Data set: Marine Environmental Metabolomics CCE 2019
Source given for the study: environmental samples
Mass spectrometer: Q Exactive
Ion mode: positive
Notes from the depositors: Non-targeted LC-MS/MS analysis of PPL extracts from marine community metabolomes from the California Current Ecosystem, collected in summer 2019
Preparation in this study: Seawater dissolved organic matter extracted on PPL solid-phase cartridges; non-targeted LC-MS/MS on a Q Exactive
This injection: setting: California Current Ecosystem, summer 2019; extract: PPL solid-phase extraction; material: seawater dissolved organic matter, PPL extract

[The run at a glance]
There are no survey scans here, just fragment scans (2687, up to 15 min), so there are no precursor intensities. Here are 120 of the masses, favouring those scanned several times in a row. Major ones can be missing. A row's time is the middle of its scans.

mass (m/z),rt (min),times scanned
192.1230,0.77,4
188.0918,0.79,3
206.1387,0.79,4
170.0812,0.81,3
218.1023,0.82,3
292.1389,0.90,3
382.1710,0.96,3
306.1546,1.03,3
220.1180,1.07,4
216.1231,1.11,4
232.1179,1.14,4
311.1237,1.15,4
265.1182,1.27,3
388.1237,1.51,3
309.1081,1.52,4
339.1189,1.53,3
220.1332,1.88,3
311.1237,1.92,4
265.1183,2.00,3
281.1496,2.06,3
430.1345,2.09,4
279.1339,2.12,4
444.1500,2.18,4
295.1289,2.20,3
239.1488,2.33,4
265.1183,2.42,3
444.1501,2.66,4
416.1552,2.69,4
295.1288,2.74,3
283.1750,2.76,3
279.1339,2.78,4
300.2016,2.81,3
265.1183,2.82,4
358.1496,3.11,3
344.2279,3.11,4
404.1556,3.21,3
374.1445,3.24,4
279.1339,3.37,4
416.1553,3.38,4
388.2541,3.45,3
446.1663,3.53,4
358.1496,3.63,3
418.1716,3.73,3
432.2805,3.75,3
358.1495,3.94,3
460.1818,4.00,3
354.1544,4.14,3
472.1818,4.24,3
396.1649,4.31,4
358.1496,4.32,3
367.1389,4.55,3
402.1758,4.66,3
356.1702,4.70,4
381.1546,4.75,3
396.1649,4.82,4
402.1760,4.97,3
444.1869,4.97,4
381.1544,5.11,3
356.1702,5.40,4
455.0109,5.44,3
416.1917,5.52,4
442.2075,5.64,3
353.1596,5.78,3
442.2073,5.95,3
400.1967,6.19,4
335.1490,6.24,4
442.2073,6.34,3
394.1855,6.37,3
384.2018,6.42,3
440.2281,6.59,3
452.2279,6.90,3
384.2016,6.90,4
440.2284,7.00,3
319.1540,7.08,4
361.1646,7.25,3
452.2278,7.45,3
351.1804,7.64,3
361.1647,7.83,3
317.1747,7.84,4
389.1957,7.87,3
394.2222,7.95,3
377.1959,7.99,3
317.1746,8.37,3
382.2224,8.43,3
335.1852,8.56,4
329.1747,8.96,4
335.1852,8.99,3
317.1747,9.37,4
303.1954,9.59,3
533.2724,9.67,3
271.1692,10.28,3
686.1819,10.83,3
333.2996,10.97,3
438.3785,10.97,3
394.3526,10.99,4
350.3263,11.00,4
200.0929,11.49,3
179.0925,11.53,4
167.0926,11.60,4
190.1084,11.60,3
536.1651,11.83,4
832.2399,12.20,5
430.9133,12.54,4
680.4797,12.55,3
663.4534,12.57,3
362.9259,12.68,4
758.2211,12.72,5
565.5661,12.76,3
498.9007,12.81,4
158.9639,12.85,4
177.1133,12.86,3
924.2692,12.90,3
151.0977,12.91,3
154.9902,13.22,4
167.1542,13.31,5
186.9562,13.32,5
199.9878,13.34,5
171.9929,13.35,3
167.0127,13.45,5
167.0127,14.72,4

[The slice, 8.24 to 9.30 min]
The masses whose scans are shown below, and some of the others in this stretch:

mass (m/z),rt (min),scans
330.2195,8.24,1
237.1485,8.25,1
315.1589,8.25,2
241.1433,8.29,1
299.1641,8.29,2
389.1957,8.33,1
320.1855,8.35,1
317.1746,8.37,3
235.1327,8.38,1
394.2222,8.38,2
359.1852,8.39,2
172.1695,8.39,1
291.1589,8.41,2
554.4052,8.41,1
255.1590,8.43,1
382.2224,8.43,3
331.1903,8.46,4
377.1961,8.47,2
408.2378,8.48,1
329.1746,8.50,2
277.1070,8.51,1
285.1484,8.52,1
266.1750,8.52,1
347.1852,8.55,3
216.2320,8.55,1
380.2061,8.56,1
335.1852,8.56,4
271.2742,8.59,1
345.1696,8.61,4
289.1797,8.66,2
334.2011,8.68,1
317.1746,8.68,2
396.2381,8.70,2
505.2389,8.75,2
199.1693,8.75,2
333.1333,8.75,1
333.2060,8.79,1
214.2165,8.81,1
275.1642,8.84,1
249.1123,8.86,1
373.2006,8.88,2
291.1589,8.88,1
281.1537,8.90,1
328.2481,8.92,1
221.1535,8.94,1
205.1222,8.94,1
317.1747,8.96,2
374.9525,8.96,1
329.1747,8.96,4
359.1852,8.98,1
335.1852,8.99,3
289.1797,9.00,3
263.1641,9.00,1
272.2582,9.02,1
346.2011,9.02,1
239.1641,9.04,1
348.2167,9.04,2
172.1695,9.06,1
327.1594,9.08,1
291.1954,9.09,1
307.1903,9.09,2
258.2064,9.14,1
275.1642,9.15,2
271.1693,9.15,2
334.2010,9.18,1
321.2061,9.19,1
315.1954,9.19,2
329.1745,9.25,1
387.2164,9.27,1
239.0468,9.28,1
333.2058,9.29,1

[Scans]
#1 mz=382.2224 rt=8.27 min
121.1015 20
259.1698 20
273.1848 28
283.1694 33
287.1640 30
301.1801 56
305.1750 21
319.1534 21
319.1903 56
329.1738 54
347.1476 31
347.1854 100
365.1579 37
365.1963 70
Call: Likely formula C20H28O6 ([M+NH4]+, ion C20H32NO6+).
Peak assignments: 121.1015 = C9H13+; 259.1698 = C17H23O2+; 273.1848 = C18H25O2+; 283.1694 = C19H23O2+; 301.1801 = C19H25O3+; 305.1750 = C18H25O4+ loss of C2H7NO2; 347.1854 = C20H27O5+ loss of H2O + NH3; 365.1963 = C20H29O6+ loss of NH3

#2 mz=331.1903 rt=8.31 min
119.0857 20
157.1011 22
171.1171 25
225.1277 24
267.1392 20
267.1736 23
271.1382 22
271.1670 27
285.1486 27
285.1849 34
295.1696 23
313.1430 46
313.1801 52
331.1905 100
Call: The ion is C20H27O4+.
Peak assignments: 119.0857 = C9H11+; 157.1011 = C12H13+; 171.1171 = C13H15+; 225.1277 = C16H17O+; 267.1392 = C18H19O2+; 285.1486 = C18H21O3+ loss of C2H6O; 285.1849 = C19H25O2+ loss of CH2O2; 295.1696 = C20H23O2+ loss of 2 H2O; 313.1801 = C20H25O3+ loss of H2O; 331.1905 = precursor

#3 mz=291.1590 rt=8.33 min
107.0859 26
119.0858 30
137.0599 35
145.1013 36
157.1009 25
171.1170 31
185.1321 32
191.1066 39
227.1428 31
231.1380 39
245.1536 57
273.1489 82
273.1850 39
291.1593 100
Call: The ion is C17H23O4+.
Peak assignments: 107.0859 = C8H11+; 119.0858 = C9H11+; 137.0599 = C8H9O2+; 157.1009 = C12H13+; 171.1170 = C13H15+; 185.1321 = C14H17+; 191.1066 = C12H15O2+; 231.1380 = C15H19O2+ loss of C2H4O2; 245.1536 = C16H21O2+ loss of CH2O2; 273.1489 = C17H21O3+ loss of H2O; 291.1593 = precursor

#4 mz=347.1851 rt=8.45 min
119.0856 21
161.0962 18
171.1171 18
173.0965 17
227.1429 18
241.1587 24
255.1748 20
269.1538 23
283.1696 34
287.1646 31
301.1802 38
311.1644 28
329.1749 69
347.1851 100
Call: The ion is C20H27O5+.
Peak assignments: 119.0856 = C9H11+; 161.0962 = C11H13O+; 171.1171 = C13H15+; 173.0965 = C12H13O+; 227.1429 = C16H19O+; 241.1587 = C17H21O+; 255.1748 = C18H23O+ loss of C2H4O4; 269.1538 = C18H21O2+ loss of C2H6O3; 283.1696 = C19H23O2+ loss of CH2O2 + H2O; 287.1646 = C18H23O3+ loss of C2H4O2; 301.1802 = C19H25O3+ loss of CH2O2; 311.1644 = C20H23O3+ loss of 2 H2O; 329.1749 = C20H25O4+ loss of H2O; 347.1851 = precursor

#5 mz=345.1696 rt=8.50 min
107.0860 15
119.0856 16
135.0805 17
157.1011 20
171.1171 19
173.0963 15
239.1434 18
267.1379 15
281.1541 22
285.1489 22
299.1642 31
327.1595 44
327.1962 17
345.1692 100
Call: The ion is C20H25O5+.
Peak assignments: 107.0860 = C8H11+; 119.0856 = C9H11+; 135.0805 = C9H11O+; 157.1011 = C12H13+; 171.1171 = C13H15+; 173.0963 = C12H13O+; 239.1434 = C17H19O+; 267.1379 = C18H19O2+ loss of C2H6O3; 281.1541 = C19H21O2+ loss of CH2O2 + H2O; 285.1489 = C18H21O3+ loss of C2H4O2; 299.1642 = C19H23O3+ loss of CH2O2; 327.1595 = C20H23O4+ loss of H2O; 345.1692 = precursor

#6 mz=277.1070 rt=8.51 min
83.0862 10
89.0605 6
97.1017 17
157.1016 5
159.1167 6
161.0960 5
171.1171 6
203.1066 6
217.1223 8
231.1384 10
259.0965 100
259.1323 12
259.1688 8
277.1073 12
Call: Likely formula C15H16O5 ([M+H]+, ion C15H17O5+).
Peak assignments: 83.0862 = C6H11+; 89.0605 = C4H9O2+; 97.1017 = C7H13+; 157.1016 = C12H13+; 159.1167 = C12H15+; 161.0960 = C11H13O+; 171.1171 = C13H15+; 203.1066 = C13H15O2+ loss of C2H2O3; 259.0965 = C15H15O4+ loss of H2O; 277.1073 = precursor

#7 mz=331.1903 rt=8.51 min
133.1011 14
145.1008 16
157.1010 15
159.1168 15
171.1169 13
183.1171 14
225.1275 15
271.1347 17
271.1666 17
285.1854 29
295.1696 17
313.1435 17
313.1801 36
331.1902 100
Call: The ion is C20H27O4+.
Peak assignments: 133.1011 = C10H13+; 157.1010 = C12H13+; 159.1168 = C12H15+; 171.1169 = C13H15+; 183.1171 = C14H15+; 225.1275 = C16H17O+; 271.1347 = C17H19O3+ loss of C3H8O; 285.1854 = C19H25O2+ loss of CH2O2; 295.1696 = C20H23O2+ loss of 2 H2O; 313.1801 = C20H25O3+ loss of H2O; 331.1902 = precursor

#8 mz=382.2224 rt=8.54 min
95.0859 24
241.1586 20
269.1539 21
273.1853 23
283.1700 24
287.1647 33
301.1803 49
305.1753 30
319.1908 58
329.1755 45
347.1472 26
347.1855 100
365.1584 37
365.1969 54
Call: Likely formula C20H28O6 ([M+NH4]+, ion C20H32NO6+).
Peak assignments: 95.0859 = C7H11+; 241.1586 = C17H21O+; 269.1539 = C18H21O2+; 273.1853 = C18H25O2+; 283.1700 = C19H23O2+; 287.1647 = C18H23O3+; 301.1803 = C19H25O3+; 305.1753 = C18H25O4+ loss of C2H7NO2; 319.1908 = C19H27O4+ loss of CH5NO2; 329.1755 = C20H25O4+ loss of 2 H2O + NH3; 347.1855 = C20H27O5+ loss of H2O + NH3; 365.1969 = C20H29O6+ loss of NH3

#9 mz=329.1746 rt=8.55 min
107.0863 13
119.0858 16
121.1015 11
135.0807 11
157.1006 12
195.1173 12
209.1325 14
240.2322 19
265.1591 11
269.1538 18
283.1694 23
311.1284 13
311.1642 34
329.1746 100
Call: This mass peaks at the same time as that of scan 1, and together they fit one molecule, C20H28O6, as [M+NH4]+ there and [M+H-2H2O]+ here. That would make the ion C20H25O4+.
Peak assignments: 107.0863 = C8H11+; 119.0858 = C9H11+; 121.1015 = C9H13+; 135.0807 = C9H11O+; 195.1173 = C15H15+; 209.1325 = C16H17+; 265.1591 = C19H21O+ loss of CH2O2 + H2O; 269.1538 = C18H21O2+ loss of C2H4O2; 283.1694 = C19H23O2+ loss of CH2O2; 311.1642 = C20H23O3+ loss of H2O; 329.1746 = precursor

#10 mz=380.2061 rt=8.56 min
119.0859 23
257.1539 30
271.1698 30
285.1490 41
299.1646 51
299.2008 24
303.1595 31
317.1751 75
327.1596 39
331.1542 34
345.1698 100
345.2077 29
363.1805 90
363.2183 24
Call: Likely formula C20H26O6 ([M+NH4]+, ion C20H30NO6+).
Peak assignments: 119.0859 = C9H11+; 257.1539 = C17H21O2+; 271.1698 = C18H23O2+; 285.1490 = C18H21O3+; 299.1646 = C19H23O3+; 303.1595 = C18H23O4+ loss of C2H7NO2; 317.1751 = C19H25O4+ loss of CH5NO2; 327.1596 = C20H23O4+ loss of 2 H2O + NH3; 331.1542 = C19H23O5+; 345.1698 = C20H25O5+ loss of H2O + NH3; 363.1805 = C20H27O6+ loss of NH3

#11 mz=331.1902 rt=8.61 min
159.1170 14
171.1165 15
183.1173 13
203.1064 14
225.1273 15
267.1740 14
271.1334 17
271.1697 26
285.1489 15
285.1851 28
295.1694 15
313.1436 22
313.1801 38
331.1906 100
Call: The ion is C20H27O4+.
Peak assignments: 159.1170 = C12H15+; 171.1165 = C13H15+; 183.1173 = C14H15+; 203.1064 = C13H15O2+; 225.1273 = C16H17O+; 271.1334 = C17H19O3+ loss of C3H8O; 271.1697 = C18H23O2+ loss of C2H4O2; 285.1489 = C18H21O3+ loss of C2H6O; 285.1851 = C19H25O2+ loss of CH2O2; 295.1694 = C20H23O2+ loss of 2 H2O; 313.1801 = C20H25O3+ loss of H2O; 331.1906 = precursor

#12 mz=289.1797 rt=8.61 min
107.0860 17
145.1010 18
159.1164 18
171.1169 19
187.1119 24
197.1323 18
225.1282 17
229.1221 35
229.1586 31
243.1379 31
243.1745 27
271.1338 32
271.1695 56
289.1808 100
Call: The ion is C18H25O3+.
Peak assignments: 107.0860 = C8H11+; 159.1164 = C12H15+; 171.1169 = C13H15+; 187.1119 = C13H15O+; 197.1323 = C15H17+ loss of C3H8O3; 225.1282 = C16H17O+; 229.1586 = C16H21O+ loss of C2H4O2; 243.1379 = C16H19O2+ loss of C2H6O; 243.1745 = C17H23O+ loss of CH2O2; 271.1695 = C18H23O2+ loss of H2O; 289.1808 = precursor

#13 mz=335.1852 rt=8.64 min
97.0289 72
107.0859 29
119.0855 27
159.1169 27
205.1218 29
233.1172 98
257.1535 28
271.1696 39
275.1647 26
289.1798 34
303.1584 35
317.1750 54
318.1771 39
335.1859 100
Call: The ion is C19H27O5+.
Peak assignments: 97.0289 = C5H5O2+; 107.0859 = C8H11+; 119.0855 = C9H11+; 159.1169 = C12H15+; 233.1172 = C14H17O3+; 257.1535 = C17H21O2+ loss of C2H6O3; 271.1696 = C18H23O2+ loss of CH2O2 + H2O; 275.1647 = C17H23O3+ loss of C2H4O2; 317.1750 = C19H25O4+ loss of H2O; 335.1859 = precursor

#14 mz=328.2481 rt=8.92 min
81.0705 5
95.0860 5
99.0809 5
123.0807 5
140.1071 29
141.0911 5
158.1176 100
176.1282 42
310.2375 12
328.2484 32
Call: C18H33NO4, [M+H]+: CC(C)CC1NC(=O)CCCCCCCC(C)OC(=O)CC1O or an isomer (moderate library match).
Peak assignments: 123.0807 = C8H11O+; 140.1071 = C8H14NO+; 158.1176 = C8H16NO2+; 176.1282 = C8H18NO3+; 328.2484 = precursor

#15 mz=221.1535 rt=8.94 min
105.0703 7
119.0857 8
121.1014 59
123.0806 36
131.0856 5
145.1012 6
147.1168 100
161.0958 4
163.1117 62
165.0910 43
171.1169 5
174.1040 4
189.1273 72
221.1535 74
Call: The ion is C14H21O2+.
Peak assignments: 105.0703 = C8H9+; 119.0857 = C9H11+; 121.1014 = C9H13+; 123.0806 = C8H11O+ loss of C6H10O; 131.0856 = C10H11+ loss of C4H10O2; 147.1168 = C11H15+ loss of C3H6O2; 163.1117 = C11H15O+ loss of C3H6O; 165.0910 = C10H13O2+ loss of C4H8; 171.1169 = C13H15+; 189.1273 = C13H17O+ loss of CH4O; 221.1535 = precursor

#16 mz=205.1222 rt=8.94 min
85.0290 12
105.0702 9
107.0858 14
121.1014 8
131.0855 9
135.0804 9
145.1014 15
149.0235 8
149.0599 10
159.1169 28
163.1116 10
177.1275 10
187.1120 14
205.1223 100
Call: The ion is C13H17O2+.
Peak assignments: 85.0290 = C4H5O2+; 105.0702 = C8H9+; 107.0858 = C8H11+ loss of C5H6O2; 121.1014 = C9H13+ loss of C4H4O2; 131.0855 = C10H11+ loss of C3H6O2; 135.0804 = C9H11O+ loss of C4H6O; 149.0599 = C9H9O2+ loss of C4H8; 159.1169 = C12H15+ loss of CH2O2; 163.1116 = C11H15O+ loss of C2H2O; 177.1275 = C12H17O+ loss of CO; 187.1120 = C13H15O+ loss of H2O; 205.1223 = precursor

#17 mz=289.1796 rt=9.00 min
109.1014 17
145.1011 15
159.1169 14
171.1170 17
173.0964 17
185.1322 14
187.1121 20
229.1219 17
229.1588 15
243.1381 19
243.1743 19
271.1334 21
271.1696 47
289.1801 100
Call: The ion is C18H25O3+.
Peak assignments: 109.1014 = C8H13+; 159.1169 = C12H15+; 171.1170 = C13H15+; 173.0964 = C12H13O+; 185.1322 = C14H17+; 187.1121 = C13H15O+; 229.1588 = C16H21O+ loss of C2H4O2; 243.1381 = C16H19O2+ loss of C2H6O; 243.1743 = C17H23O+ loss of CH2O2; 271.1696 = C18H23O2+ loss of H2O; 289.1801 = precursor

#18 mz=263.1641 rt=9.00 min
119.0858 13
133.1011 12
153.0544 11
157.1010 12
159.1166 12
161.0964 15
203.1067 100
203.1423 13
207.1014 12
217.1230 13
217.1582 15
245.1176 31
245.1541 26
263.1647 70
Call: The ion is C16H23O3+.
Peak assignments: 119.0858 = C9H11+; 133.1011 = C10H13+; 153.0544 = C8H9O3+; 157.1010 = C12H13+; 159.1166 = C12H15+; 161.0964 = C11H13O+; 203.1067 = C13H15O2+ loss of C3H8O; 207.1014 = C12H15O3+ loss of C4H8; 217.1230 = C14H17O2+ loss of C2H6O; 245.1541 = C16H21O2+ loss of H2O; 263.1647 = precursor

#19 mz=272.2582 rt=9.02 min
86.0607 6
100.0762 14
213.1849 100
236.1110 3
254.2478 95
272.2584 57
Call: The ion is C16H34NO2+.
Peak assignments: 86.0607 = C4H8NO+; 100.0762 = C5H10NO+; 213.1849 = C13H25O2+ loss of C3H9N; 254.2478 = C16H32NO+ loss of H2O; 272.2584 = precursor

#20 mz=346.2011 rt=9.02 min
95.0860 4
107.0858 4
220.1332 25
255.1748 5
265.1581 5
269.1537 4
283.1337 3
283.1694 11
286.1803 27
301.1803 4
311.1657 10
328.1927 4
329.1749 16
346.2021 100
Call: The ion is C20H28NO4+.
Peak assignments: 95.0860 = C7H11+; 107.0858 = C8H11+; 220.1332 = C13H18NO2+; 255.1748 = C18H23O+ loss of C2H5NO3; 269.1537 = C18H21O2+ loss of C2H7NO2; 283.1337 = C18H19O3+; 283.1694 = C19H23O2+ loss of CH5NO2; 286.1803 = C18H24NO2+ loss of C2H4O2; 301.1803 = C19H25O3+ loss of CH3NO; 311.1657 = C20H23O3+ loss of H2O + NH3; 328.1927 = C20H26NO3+ loss of H2O; 329.1749 = C20H25O4+ loss of NH3; 346.2021 = precursor

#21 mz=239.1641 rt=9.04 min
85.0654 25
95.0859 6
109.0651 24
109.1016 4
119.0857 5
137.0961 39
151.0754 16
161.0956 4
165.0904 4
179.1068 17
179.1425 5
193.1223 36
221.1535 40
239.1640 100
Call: Likely formula C14H22O3 ([M+H]+, ion C14H23O3+).
Peak assignments: 85.0654 = C5H9O+; 95.0859 = C7H11+; 109.0651 = C7H9O+; 109.1016 = C8H13+; 119.0857 = C9H11+; 137.0961 = C9H13O+; 151.0754 = C9H11O2+ loss of C5H12O; 179.1068 = C11H15O2+ loss of C3H8O; 193.1223 = C12H17O2+ loss of C2H6O; 221.1535 = C14H21O2+ loss of H2O; 239.1640 = precursor

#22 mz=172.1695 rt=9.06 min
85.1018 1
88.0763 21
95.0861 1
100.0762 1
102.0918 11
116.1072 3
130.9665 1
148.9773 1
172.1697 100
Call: Likely formula C10H21NO ([M+H]+, ion C10H22NO+).
Structure candidates for C10H21NO [M+H]+, most likely first: Decanamide, CCCCCCCCCC(N)=O (12%); N,N-Dimethyloctanamide, CCCCCCCC(=O)N(C)C (7%); none of these (81%)
Peak assignments: 88.0763 = C4H10NO+ loss of C6H12; 100.0762 = C5H10NO+ loss of C5H12; 102.0918 = C5H12NO+ loss of C5H10; 116.1072 = C6H14NO+ loss of C4H8; 172.1697 = precursor

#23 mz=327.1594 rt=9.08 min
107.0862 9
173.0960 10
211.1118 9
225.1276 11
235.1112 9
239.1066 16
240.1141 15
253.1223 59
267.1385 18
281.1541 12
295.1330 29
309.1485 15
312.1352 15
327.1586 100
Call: The ion is C20H23O4+.
Peak assignments: 107.0862 = C8H11+; 173.0960 = C12H13O+; 211.1118 = C15H15O+; 225.1276 = C16H17O+; 239.1066 = C16H15O2+ loss of C4H8O2; 253.1223 = C17H17O2+ loss of C3H6O2; 267.1385 = C18H19O2+ loss of C2H4O2; 281.1541 = C19H21O2+ loss of CH2O2; 295.1330 = C19H19O3+ loss of CH4O; 327.1586 = precursor

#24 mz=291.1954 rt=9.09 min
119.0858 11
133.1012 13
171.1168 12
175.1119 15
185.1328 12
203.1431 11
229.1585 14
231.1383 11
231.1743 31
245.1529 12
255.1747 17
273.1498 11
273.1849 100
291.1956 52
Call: Likely formula C18H26O3 ([M+H]+, ion C18H27O3+).
Peak assignments: 119.0858 = C9H11+; 133.1012 = C10H13+; 171.1168 = C13H15+; 175.1119 = C12H15O+; 185.1328 = C14H17+; 203.1431 = C14H19O+ loss of C4H8O2; 229.1585 = C16H21O+ loss of C2H6O2; 231.1383 = C15H19O2+ loss of C3H8O; 231.1743 = C16H23O+ loss of C2H4O2; 255.1747 = C18H23O+ loss of 2 H2O; 273.1849 = C18H25O2+ loss of H2O; 291.1956 = precursor

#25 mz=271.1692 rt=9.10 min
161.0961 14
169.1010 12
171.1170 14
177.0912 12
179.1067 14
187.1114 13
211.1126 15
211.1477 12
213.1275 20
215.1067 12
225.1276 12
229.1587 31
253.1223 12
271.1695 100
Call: The ion is C18H23O2+.
Peak assignments: 161.0961 = C11H13O+; 169.1010 = C13H13+; 171.1170 = C13H15+; 177.0912 = C11H13O2+ loss of C7H10; 179.1067 = C11H15O2+ loss of C7H8; 187.1114 = C13H15O+ loss of C5H8O; 211.1126 = C15H15O+ loss of C3H8O; 213.1275 = C15H17O+ loss of C3H6O; 215.1067 = C14H15O2+ loss of C4H8; 225.1276 = C16H17O+ loss of C2H6O; 229.1587 = C16H21O+ loss of C2H2O; 271.1695 = precursor

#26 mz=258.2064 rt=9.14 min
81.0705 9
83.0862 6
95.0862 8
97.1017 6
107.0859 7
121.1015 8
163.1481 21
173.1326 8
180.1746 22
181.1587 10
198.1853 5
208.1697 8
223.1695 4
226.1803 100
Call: Likely formula C14H27NO3 ([M+H]+, ion C14H28NO3+).
Structure candidates for C14H27NO3 [M+H]+, most likely first: COC(=O)CCCCCCCCCCCC(N)=O (in silico) (9%); 14-amino-14-oxotetradecanoic acid, NC(=O)CCCCCCCCCCCCC(=O)O (in silico) (3%); none of these (88%)
Peak assignments: 81.0705 = C6H9+; 83.0862 = C6H11+; 95.0862 = C7H11+; 97.1017 = C7H13+; 107.0859 = C8H11+; 121.1015 = C9H13+; 163.1481 = C12H19+; 173.1326 = C13H17+; 180.1746 = C12H22N+ loss of C2H6O3; 181.1587 = C12H21O+ loss of C2H7NO2; 198.1853 = C12H24NO+ loss of C2H4O2; 208.1697 = C13H22NO+; 223.1695 = C14H23O2+ loss of H2O + NH3; 226.1803 = C13H24NO2+ loss of CH4O

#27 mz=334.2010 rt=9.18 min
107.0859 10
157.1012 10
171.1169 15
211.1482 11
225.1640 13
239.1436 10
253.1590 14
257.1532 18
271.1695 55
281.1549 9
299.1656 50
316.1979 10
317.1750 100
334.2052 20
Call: Likely formula C19H24O4 ([M+NH4]+, ion C19H28NO4+).
Peak assignments: 107.0859 = C8H11+; 157.1012 = C12H13+; 171.1169 = C13H15+; 211.1482 = C16H19+; 225.1640 = C17H21+; 239.1436 = C17H19O+; 253.1590 = C18H21O+; 271.1695 = C18H23O2+ loss of CH5NO2; 281.1549 = C19H21O2+ loss of 2 H2O + NH3; 299.1656 = C19H23O3+ loss of H2O + NH3; 317.1750 = C19H25O4+ loss of NH3; 334.2052 = precursor

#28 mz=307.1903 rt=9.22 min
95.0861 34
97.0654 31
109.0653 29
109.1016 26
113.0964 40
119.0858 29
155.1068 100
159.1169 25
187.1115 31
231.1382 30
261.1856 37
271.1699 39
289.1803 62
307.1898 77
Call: The ion is C18H27O4+.
Peak assignments: 95.0861 = C7H11+; 97.0654 = C6H9O+; 109.0653 = C7H9O+; 109.1016 = C8H13+; 113.0964 = C7H13O+; 119.0858 = C9H11+; 155.1068 = C9H15O2+; 159.1169 = C12H15+; 187.1115 = C13H15O+; 231.1382 = C15H19O2+ loss of C3H8O2; 261.1856 = C17H25O2+ loss of CH2O2; 271.1699 = C18H23O2+ loss of 2 H2O; 289.1803 = C18H25O3+ loss of H2O; 307.1898 = precursor

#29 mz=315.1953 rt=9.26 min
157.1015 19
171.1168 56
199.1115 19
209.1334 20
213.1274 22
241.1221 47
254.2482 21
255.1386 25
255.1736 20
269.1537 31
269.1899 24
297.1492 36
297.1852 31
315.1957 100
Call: The ion is C20H27O3+.
Peak assignments: 157.1015 = C12H13+; 171.1168 = C13H15+; 199.1115 = C14H15O+; 209.1334 = C16H17+; 213.1274 = C15H17O+; 255.1386 = C17H19O2+ loss of C3H8O; 269.1537 = C18H21O2+ loss of C2H6O; 297.1852 = C20H25O2+ loss of H2O; 315.1957 = precursor

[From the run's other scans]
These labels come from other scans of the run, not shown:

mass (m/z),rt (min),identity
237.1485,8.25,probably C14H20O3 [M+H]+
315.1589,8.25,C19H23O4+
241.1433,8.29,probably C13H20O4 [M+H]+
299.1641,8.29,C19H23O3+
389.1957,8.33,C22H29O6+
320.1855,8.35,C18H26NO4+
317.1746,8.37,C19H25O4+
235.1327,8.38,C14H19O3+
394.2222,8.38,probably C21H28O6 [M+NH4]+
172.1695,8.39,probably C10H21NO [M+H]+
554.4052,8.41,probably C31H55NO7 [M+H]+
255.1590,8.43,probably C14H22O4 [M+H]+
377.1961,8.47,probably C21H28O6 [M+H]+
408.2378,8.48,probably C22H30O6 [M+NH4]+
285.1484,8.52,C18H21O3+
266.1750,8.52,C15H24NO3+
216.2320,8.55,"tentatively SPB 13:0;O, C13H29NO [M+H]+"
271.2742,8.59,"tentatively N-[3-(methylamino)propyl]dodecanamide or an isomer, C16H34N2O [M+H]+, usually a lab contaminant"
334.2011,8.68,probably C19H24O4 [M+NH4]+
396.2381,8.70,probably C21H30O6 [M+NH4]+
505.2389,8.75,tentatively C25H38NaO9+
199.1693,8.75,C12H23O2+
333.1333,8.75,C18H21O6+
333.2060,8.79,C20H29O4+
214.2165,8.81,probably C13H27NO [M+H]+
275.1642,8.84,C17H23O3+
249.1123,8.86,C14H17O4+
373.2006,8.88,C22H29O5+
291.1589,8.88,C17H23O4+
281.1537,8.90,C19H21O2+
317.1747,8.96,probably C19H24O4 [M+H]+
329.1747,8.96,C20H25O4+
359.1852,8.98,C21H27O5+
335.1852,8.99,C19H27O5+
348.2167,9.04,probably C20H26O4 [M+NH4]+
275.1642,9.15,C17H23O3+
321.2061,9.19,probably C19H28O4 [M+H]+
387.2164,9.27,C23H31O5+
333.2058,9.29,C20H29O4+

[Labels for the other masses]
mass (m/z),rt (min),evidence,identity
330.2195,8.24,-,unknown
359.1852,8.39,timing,probably [M+H-H2O]+ of the molecule that gives 377.1961 (C21H28O6)
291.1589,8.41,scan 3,C17H23O4+
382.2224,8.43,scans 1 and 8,probably C20H28O6 [M+NH4]+
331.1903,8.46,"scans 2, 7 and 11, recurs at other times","C20H27O4+ (perhaps background, or a peak's tail)"
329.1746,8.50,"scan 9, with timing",probably [M+H-2H2O]+ of the molecule that gives 382.2224 (C20H28O6)
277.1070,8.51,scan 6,probably C15H16O5 [M+H]+
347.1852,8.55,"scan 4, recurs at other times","C20H27O5+ (perhaps background, or a peak's tail)"
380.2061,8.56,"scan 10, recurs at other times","probably C20H26O6 [M+NH4]+ (perhaps background, or a peak's tail)"
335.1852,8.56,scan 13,C19H27O5+
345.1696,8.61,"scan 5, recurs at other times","C20H25O5+ (perhaps background, or a peak's tail)"
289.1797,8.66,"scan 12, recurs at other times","C18H25O3+ (perhaps background, or a peak's tail)"
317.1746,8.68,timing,probably [M+H]+ of the molecule that gives 334.2011 (C19H24O4)
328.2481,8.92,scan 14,"tentatively CC(C)CC1NC(=O)CCCCCCCC(C)OC(=O)CC1O or an isomer, C18H33NO4 [M+H]+"
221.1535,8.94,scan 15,C14H21O2+
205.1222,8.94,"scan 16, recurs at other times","C13H17O2+ (perhaps background, or a peak's tail)"
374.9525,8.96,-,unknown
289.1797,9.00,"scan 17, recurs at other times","C18H25O3+ (perhaps background, or a peak's tail)"
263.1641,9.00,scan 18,C16H23O3+
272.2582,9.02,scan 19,C16H34NO2+
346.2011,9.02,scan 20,C20H28NO4+
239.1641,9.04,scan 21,probably C14H22O3 [M+H]+
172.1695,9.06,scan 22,probably C10H21NO [M+H]+
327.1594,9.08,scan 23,C20H23O4+
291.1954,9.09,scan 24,probably C18H26O3 [M+H]+
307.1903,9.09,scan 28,C18H27O4+
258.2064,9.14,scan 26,probably C14H27NO3 [M+H]+
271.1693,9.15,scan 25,C18H23O2+
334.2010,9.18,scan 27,probably C19H24O4 [M+NH4]+
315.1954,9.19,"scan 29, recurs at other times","C20H27O3+ (perhaps background, or a peak's tail)"
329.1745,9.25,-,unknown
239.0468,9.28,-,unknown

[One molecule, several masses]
- At 8.43 min, 2 masses probably come from one molecule, C20H28O6: 382.2224 [M+NH4]+ and 329.1746 [M+H-2H2O]+.
- At 8.47 min, 2 masses probably come from one molecule, C21H28O6: 377.1961 [M+H]+ and 359.1852 [M+H-H2O]+.
- At 8.68 min, 2 masses probably come from one molecule, C19H24O4: 334.2011 [M+NH4]+ and 317.1746 [M+H]+.